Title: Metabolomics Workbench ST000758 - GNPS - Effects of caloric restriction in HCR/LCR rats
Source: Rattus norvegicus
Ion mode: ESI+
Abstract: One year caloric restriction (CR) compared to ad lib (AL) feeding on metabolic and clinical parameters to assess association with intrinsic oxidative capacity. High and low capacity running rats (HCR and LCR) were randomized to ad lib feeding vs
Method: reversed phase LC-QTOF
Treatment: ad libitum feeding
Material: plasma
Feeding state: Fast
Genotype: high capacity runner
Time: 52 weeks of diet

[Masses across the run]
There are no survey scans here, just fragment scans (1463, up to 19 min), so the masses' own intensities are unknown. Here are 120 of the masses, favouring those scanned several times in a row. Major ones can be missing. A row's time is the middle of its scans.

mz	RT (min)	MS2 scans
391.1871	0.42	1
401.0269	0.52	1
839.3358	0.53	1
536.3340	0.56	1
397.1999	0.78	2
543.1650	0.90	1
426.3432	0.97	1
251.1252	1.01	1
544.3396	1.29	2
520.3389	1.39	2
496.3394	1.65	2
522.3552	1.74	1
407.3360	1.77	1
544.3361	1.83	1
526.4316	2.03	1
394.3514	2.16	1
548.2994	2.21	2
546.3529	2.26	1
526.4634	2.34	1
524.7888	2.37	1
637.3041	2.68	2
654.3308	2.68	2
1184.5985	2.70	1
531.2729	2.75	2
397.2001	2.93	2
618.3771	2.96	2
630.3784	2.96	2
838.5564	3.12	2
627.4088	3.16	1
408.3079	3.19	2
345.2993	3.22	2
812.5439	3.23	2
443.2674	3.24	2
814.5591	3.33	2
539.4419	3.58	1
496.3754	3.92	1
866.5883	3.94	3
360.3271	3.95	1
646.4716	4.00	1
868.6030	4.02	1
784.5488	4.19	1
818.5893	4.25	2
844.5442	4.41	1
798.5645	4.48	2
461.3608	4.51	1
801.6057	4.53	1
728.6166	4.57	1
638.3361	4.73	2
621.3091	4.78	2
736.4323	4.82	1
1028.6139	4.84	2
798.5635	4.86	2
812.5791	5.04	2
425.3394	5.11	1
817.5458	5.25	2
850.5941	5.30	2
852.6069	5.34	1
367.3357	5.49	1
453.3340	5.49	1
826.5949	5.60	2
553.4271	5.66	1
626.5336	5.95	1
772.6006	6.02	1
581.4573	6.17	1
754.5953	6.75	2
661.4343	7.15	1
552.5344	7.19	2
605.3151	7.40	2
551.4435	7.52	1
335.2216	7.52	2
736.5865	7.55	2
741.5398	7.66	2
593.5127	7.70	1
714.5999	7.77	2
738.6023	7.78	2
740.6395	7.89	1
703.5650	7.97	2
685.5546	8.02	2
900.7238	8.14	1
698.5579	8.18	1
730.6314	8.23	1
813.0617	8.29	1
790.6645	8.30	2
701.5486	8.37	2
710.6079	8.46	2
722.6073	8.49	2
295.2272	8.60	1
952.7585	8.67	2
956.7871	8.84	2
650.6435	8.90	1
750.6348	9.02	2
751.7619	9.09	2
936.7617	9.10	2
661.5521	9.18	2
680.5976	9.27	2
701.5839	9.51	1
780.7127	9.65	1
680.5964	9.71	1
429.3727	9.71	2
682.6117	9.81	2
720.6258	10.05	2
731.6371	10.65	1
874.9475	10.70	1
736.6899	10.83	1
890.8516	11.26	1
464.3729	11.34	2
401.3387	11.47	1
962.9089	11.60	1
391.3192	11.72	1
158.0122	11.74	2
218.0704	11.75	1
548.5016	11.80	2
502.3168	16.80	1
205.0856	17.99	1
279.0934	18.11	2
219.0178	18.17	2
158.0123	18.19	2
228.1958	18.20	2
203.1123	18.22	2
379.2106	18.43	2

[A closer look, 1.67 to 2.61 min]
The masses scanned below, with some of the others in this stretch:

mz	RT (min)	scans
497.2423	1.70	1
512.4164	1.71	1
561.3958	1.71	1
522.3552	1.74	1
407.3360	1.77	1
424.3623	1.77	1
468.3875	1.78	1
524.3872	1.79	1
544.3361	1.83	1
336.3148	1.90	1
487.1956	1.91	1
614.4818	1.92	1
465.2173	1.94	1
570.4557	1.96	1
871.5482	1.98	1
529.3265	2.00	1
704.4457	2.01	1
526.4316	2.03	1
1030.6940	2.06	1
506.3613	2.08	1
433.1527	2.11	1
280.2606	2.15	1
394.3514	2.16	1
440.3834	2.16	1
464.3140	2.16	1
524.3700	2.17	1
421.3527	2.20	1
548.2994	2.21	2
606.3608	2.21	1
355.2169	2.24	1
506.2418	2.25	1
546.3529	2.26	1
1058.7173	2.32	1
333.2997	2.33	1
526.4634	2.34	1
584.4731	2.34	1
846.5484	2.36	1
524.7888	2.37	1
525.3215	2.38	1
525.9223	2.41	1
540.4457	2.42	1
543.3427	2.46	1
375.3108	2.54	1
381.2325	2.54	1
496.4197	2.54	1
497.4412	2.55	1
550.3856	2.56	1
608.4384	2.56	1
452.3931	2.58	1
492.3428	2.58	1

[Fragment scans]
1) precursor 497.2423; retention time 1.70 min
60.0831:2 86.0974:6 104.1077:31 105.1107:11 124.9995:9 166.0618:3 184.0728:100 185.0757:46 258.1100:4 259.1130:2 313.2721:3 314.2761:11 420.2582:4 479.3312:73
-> By mass alone: 104.1077 C5H14NO+, 86.0974 C5H12N+. Possible markers: 104.1077 (choline).

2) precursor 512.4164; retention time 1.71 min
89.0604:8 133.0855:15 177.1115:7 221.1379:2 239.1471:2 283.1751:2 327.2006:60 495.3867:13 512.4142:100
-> Likely formula C26H54O8 ([M+NH4]+, ion C26H58NO8+). Class: Organooxygen compounds.
Annotated peaks:
89.0604: C4H9O2+
133.0855: C6H13O3+
177.1115: C8H17O4+
327.2006: C14H31O8+
495.3867: C26H55O8+ (NH3 lost)
512.4142: precursor
Possible structures for C26H54O8 [M+NH4]+ (probability):
Dodecylheptaglycol, CCCCCCCCCCCCOCCOCCOCCOCCOCCOCCOCCO 0.18
CCCCCCCCCCC(C)OCCOCCOCCOCCOCCOCCOCCO (in silico) 0.07
CCCCCCCC(CCCC)OCCOCCOCCOCCOCCOCCOCCO 0.06
other 0.69

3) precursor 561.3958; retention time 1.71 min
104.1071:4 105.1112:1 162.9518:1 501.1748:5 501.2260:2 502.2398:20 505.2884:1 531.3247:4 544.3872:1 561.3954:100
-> Tentative composition C28H58NaO9+. This ion alone may not settle the call.

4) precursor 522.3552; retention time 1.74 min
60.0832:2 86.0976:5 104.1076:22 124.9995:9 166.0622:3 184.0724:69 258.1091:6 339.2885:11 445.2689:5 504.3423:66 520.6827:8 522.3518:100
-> [M+H]+ of LPC 18:1, C26H52NO7P (rule-based lipid annotation). Double-bond position and branching are not determined.
Annotated peaks:
104.1076: C5H14NO+
124.9995: C2H6O4P+
166.0622: C5H13NO3P+
184.0724: C5H15NO4P+
258.1091: C8H21NO6P+
339.2885: C21H39O3+
445.2689: C23H42O6P+
504.3423: C26H51NO6P+ (H2O lost)
522.3518: precursor

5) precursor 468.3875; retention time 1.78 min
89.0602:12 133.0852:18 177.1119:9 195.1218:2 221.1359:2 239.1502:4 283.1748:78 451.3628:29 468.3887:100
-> Likely formula C24H50O7 ([M+NH4]+, ion C24H54NO7+). Class: Organooxygen compounds.
Annotated peaks:
239.1502: C10H23O6+
283.1748: C12H27O7+
451.3628: C24H51O7+ (NH3 lost)
468.3887: precursor
Possible structures for C24H50O7 [M+NH4]+ (probability):
Hexaethylene glycol monododecyl ether, CCCCCCCCCCCCOCCOCCOCCOCCOCCOCCO 0.45
CCCCCCCCCCC(C)OCCOCCOCCOCCOCCOCCO (in silico) 0.04
CCCCCCCC(CCCC)OCCOCCOCCOCCOCCOCCO 0.03
other 0.48

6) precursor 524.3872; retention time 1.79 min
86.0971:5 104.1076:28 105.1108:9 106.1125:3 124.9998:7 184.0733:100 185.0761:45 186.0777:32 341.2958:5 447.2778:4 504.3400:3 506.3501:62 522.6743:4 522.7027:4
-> By mass alone: 104.1076 C5H14NO+, 86.0971 C5H12N+. Possible markers: 104.1076 (choline).

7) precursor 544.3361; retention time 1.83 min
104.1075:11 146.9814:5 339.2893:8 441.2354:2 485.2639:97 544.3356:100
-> Likely formula C26H52NO7P ([M+Na]+, ion C26H52NNaO7P+). Class: Glycerophospholipids.
Annotated peaks:
104.1075: C5H14NO+
146.9814: C2H5NaO4P+
485.2639: C23H43NaO7P+ (C3H9N lost)
544.3356: precursor

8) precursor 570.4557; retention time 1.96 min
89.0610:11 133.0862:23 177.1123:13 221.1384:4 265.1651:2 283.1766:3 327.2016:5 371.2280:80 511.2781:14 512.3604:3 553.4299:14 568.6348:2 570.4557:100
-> Likely formula C29H60O9 ([M+NH4]+, ion C29H64NO9+). Class: Organooxygen compounds.
Annotated peaks:
133.0862: C6H13O3+
177.1123: C8H17O4+
221.1384: C10H21O5+
283.1766: C12H27O7+
327.2016: C14H31O8+
371.2280: C16H35O9+
553.4299: C29H61O9+ (NH3 lost)
570.4557: precursor
Possible structures for C29H60O9 [M+NH4]+ (probability):
CCCCCCCCCCCC(C)OCCOCCOCCOCCOCCOCCOCCOCCO 0.23
CCCCCCCCCCCCCOCCOCCOCCOCCOCCOCCOCCOCCO 0.06
CCCCCCC(CCCCCC)OCCOCCOCCOCCOCCOCCOCCOCCO (in silico) 0.03
other 0.68

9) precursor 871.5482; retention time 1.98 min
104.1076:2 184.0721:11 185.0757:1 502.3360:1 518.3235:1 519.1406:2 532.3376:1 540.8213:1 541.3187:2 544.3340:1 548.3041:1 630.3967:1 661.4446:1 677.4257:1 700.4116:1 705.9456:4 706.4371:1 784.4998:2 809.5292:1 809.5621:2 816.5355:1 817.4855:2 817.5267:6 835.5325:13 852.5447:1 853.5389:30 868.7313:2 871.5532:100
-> Neutral losses: H2O to 853.5389, 2 H2O to 835.5325. By mass alone: 104.1076 C5H14NO+.

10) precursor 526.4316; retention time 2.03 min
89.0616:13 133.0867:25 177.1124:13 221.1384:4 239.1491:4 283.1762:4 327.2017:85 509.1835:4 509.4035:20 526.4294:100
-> Likely formula C27H56O8 ([M+NH4]+, ion C27H60NO8+). Class: Organooxygen compounds.
Annotated peaks:
239.1491: C10H23O6+
283.1762: C12H27O7+
327.2017: C14H31O8+
509.4035: C27H57O8+ (NH3 lost)
526.4294: precursor

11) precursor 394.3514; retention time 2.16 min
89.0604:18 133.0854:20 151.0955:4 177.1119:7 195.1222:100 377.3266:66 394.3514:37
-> Likely formula C21H44O5 ([M+NH4]+, ion C21H48NO5+). Class: Organooxygen compounds.
Annotated peaks:
195.1222: C8H19O5+
377.3266: C21H45O5+ (NH3 lost)
394.3514: precursor
Possible structures for C21H44O5 [M+NH4]+ (probability):
2-[2-[2-(2-tridecoxyethoxy)ethoxy]ethoxy]ethanol, CCCCCCCCCCCCCOCCOCCOCCOCCO 0.26
2-[2-[2-[2-(11-methyldodecoxy)ethoxy]ethoxy]ethoxy]ethanol, CC(C)CCCCCCCCCCOCCOCCOCCOCCO 0.03
other 0.71

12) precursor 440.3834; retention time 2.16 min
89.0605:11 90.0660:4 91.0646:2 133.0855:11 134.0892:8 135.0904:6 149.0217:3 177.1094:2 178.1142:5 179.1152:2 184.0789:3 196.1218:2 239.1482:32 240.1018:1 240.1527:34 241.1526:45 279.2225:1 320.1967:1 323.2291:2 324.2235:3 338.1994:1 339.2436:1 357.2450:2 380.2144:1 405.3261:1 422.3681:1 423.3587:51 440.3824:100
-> Neutral losses: NH3 to 423.3587. By mass alone: 89.0605 C4H9O2+. Possible markers: 89.0605 (polyethylene glycol unit).

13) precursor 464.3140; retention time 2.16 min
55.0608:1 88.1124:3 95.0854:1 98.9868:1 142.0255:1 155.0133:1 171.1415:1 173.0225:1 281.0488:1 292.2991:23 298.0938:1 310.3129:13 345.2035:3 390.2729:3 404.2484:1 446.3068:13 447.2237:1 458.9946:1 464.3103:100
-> Tentative composition C23H47NO6P+. This scan alone may not settle the call.

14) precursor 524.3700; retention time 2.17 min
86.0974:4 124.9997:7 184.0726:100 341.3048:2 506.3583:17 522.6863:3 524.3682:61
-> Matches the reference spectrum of LPC 18:0: C26H54NO7P, ion [M+H]+. Branching and the place of the chain on the backbone are not determined. Belongs to lysophosphatidylcholine.
Annotated peaks:
86.0974: C5H12N+
184.0726: C5H15NO4P+
506.3583: C26H53NO6P+ (H2O lost)
524.3682: precursor

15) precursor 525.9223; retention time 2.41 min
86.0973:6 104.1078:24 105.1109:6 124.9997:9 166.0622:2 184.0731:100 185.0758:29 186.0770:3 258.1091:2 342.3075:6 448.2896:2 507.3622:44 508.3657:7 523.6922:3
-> By mass alone: 104.1078 C5H14NO+, 86.0973 C5H12N+. Possible markers: 104.1078 (choline).

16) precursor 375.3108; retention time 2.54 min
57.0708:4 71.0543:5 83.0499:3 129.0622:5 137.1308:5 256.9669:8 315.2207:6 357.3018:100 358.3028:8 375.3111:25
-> Neutral losses: H2O to 357.3018. Candidate ion formulas, none certain: C21H43O5+, score 0.86; C22H39N4O+, score 0.13. If right, neutral C21H42O5, [M+H]+.

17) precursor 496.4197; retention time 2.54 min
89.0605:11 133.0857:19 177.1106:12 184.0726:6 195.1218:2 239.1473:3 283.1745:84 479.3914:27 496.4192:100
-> Likely formula C26H54O7 ([M+NH4]+, ion C26H58NO7+). Class: Organooxygen compounds.
Annotated peaks:
283.1745: C12H27O7+
479.3914: C26H55O7+ (NH3 lost)
496.4192: precursor

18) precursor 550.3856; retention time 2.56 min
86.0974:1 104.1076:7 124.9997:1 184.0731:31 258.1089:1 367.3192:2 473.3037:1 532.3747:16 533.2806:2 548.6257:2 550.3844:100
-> Fragments are those of a lysophosphatidylcholine. Mass fits LPC 20:1, C28H56NO7P, as [M+H]+. The chain is known only by its carbons and double bonds.
Annotated peaks:
104.1076: C5H14NO+
124.9997: C2H6O4P+
184.0731: C5H15NO4P+
367.3192: C23H43O3+
532.3747: C28H55NO6P+ (H2O lost)
550.3844: precursor

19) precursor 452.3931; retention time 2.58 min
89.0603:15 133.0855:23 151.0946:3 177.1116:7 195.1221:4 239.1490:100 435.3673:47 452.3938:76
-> Likely formula C24H50O6 ([M+NH4]+, ion C24H54NO6+). Class: Organooxygen compounds.
Annotated peaks:
195.1221: C8H19O5+
239.1490: C10H23O6+
435.3673: C24H51O6+ (NH3 lost)
452.3938: precursor
Possible structures for C24H50O6 [M+NH4]+ (probability):
CCCCCCCCCCCCCCOCCOCCOCCOCCOCCO 0.43
CCCCCCCCCCCCC(C)OCCOCCOCCOCCOCCO (in silico) 0.05
other 0.52

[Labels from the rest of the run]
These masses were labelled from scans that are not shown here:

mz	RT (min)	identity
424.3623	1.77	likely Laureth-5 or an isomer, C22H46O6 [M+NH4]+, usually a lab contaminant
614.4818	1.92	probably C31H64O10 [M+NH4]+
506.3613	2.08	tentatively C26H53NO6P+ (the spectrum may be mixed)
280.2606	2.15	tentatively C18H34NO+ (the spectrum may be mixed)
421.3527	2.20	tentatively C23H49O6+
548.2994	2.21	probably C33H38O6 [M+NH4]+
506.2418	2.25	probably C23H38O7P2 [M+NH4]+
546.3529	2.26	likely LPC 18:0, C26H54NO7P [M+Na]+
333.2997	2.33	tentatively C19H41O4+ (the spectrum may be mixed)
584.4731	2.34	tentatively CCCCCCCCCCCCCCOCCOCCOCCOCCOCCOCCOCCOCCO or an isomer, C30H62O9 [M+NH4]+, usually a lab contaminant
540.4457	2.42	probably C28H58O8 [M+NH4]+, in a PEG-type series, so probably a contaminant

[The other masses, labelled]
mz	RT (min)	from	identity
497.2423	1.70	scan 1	unlabelled
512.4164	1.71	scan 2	probably C26H54O8 [M+NH4]+, in a PEG-type series, so probably a contaminant
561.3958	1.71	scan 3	tentatively C28H58NaO9+
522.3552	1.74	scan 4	LPC 18:1, C26H52NO7P [M+H]+
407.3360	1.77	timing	probably [M+H]+ of the molecule that gives 424.3623 (likely Laureth-5 or an isomer), usually a lab contaminant
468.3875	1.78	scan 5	probably C24H50O7 [M+NH4]+, in a PEG-type series, so probably a contaminant
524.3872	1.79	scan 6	unlabelled
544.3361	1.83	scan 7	probably C26H52NO7P [M+Na]+
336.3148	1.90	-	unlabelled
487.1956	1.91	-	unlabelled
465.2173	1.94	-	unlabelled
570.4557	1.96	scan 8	probably C29H60O9 [M+NH4]+
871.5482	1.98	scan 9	unlabelled
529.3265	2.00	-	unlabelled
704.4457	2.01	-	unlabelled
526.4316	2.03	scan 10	probably C27H56O8 [M+NH4]+
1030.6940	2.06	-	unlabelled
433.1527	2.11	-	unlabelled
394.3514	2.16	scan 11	probably C21H44O5 [M+NH4]+
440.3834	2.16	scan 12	unlabelled
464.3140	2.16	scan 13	tentatively C23H47NO6P+
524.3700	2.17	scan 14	putatively LPC 18:0, C26H54NO7P [M+H]+
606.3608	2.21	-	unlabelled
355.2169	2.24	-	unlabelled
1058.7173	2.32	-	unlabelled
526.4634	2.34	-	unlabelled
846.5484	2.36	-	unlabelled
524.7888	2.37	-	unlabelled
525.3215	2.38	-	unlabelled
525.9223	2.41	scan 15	unlabelled
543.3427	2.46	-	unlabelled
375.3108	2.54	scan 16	unlabelled
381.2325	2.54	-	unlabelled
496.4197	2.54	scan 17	probably C26H54O7 [M+NH4]+, in a PEG-type series, so probably a contaminant
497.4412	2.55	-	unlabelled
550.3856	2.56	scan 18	LPC 20:1, C28H56NO7P [M+H]+
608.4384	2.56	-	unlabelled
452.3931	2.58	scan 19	probably C24H50O6 [M+NH4]+, in a PEG-type series, so probably a contaminant
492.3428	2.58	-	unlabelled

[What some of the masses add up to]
- At 1.77 min, 2 masses probably come from one molecule, likely Laureth-5 or an isomer (C22H46O6), usually a lab contaminant: 424.3623 [M+NH4]+ and 407.3360 [M+H]+.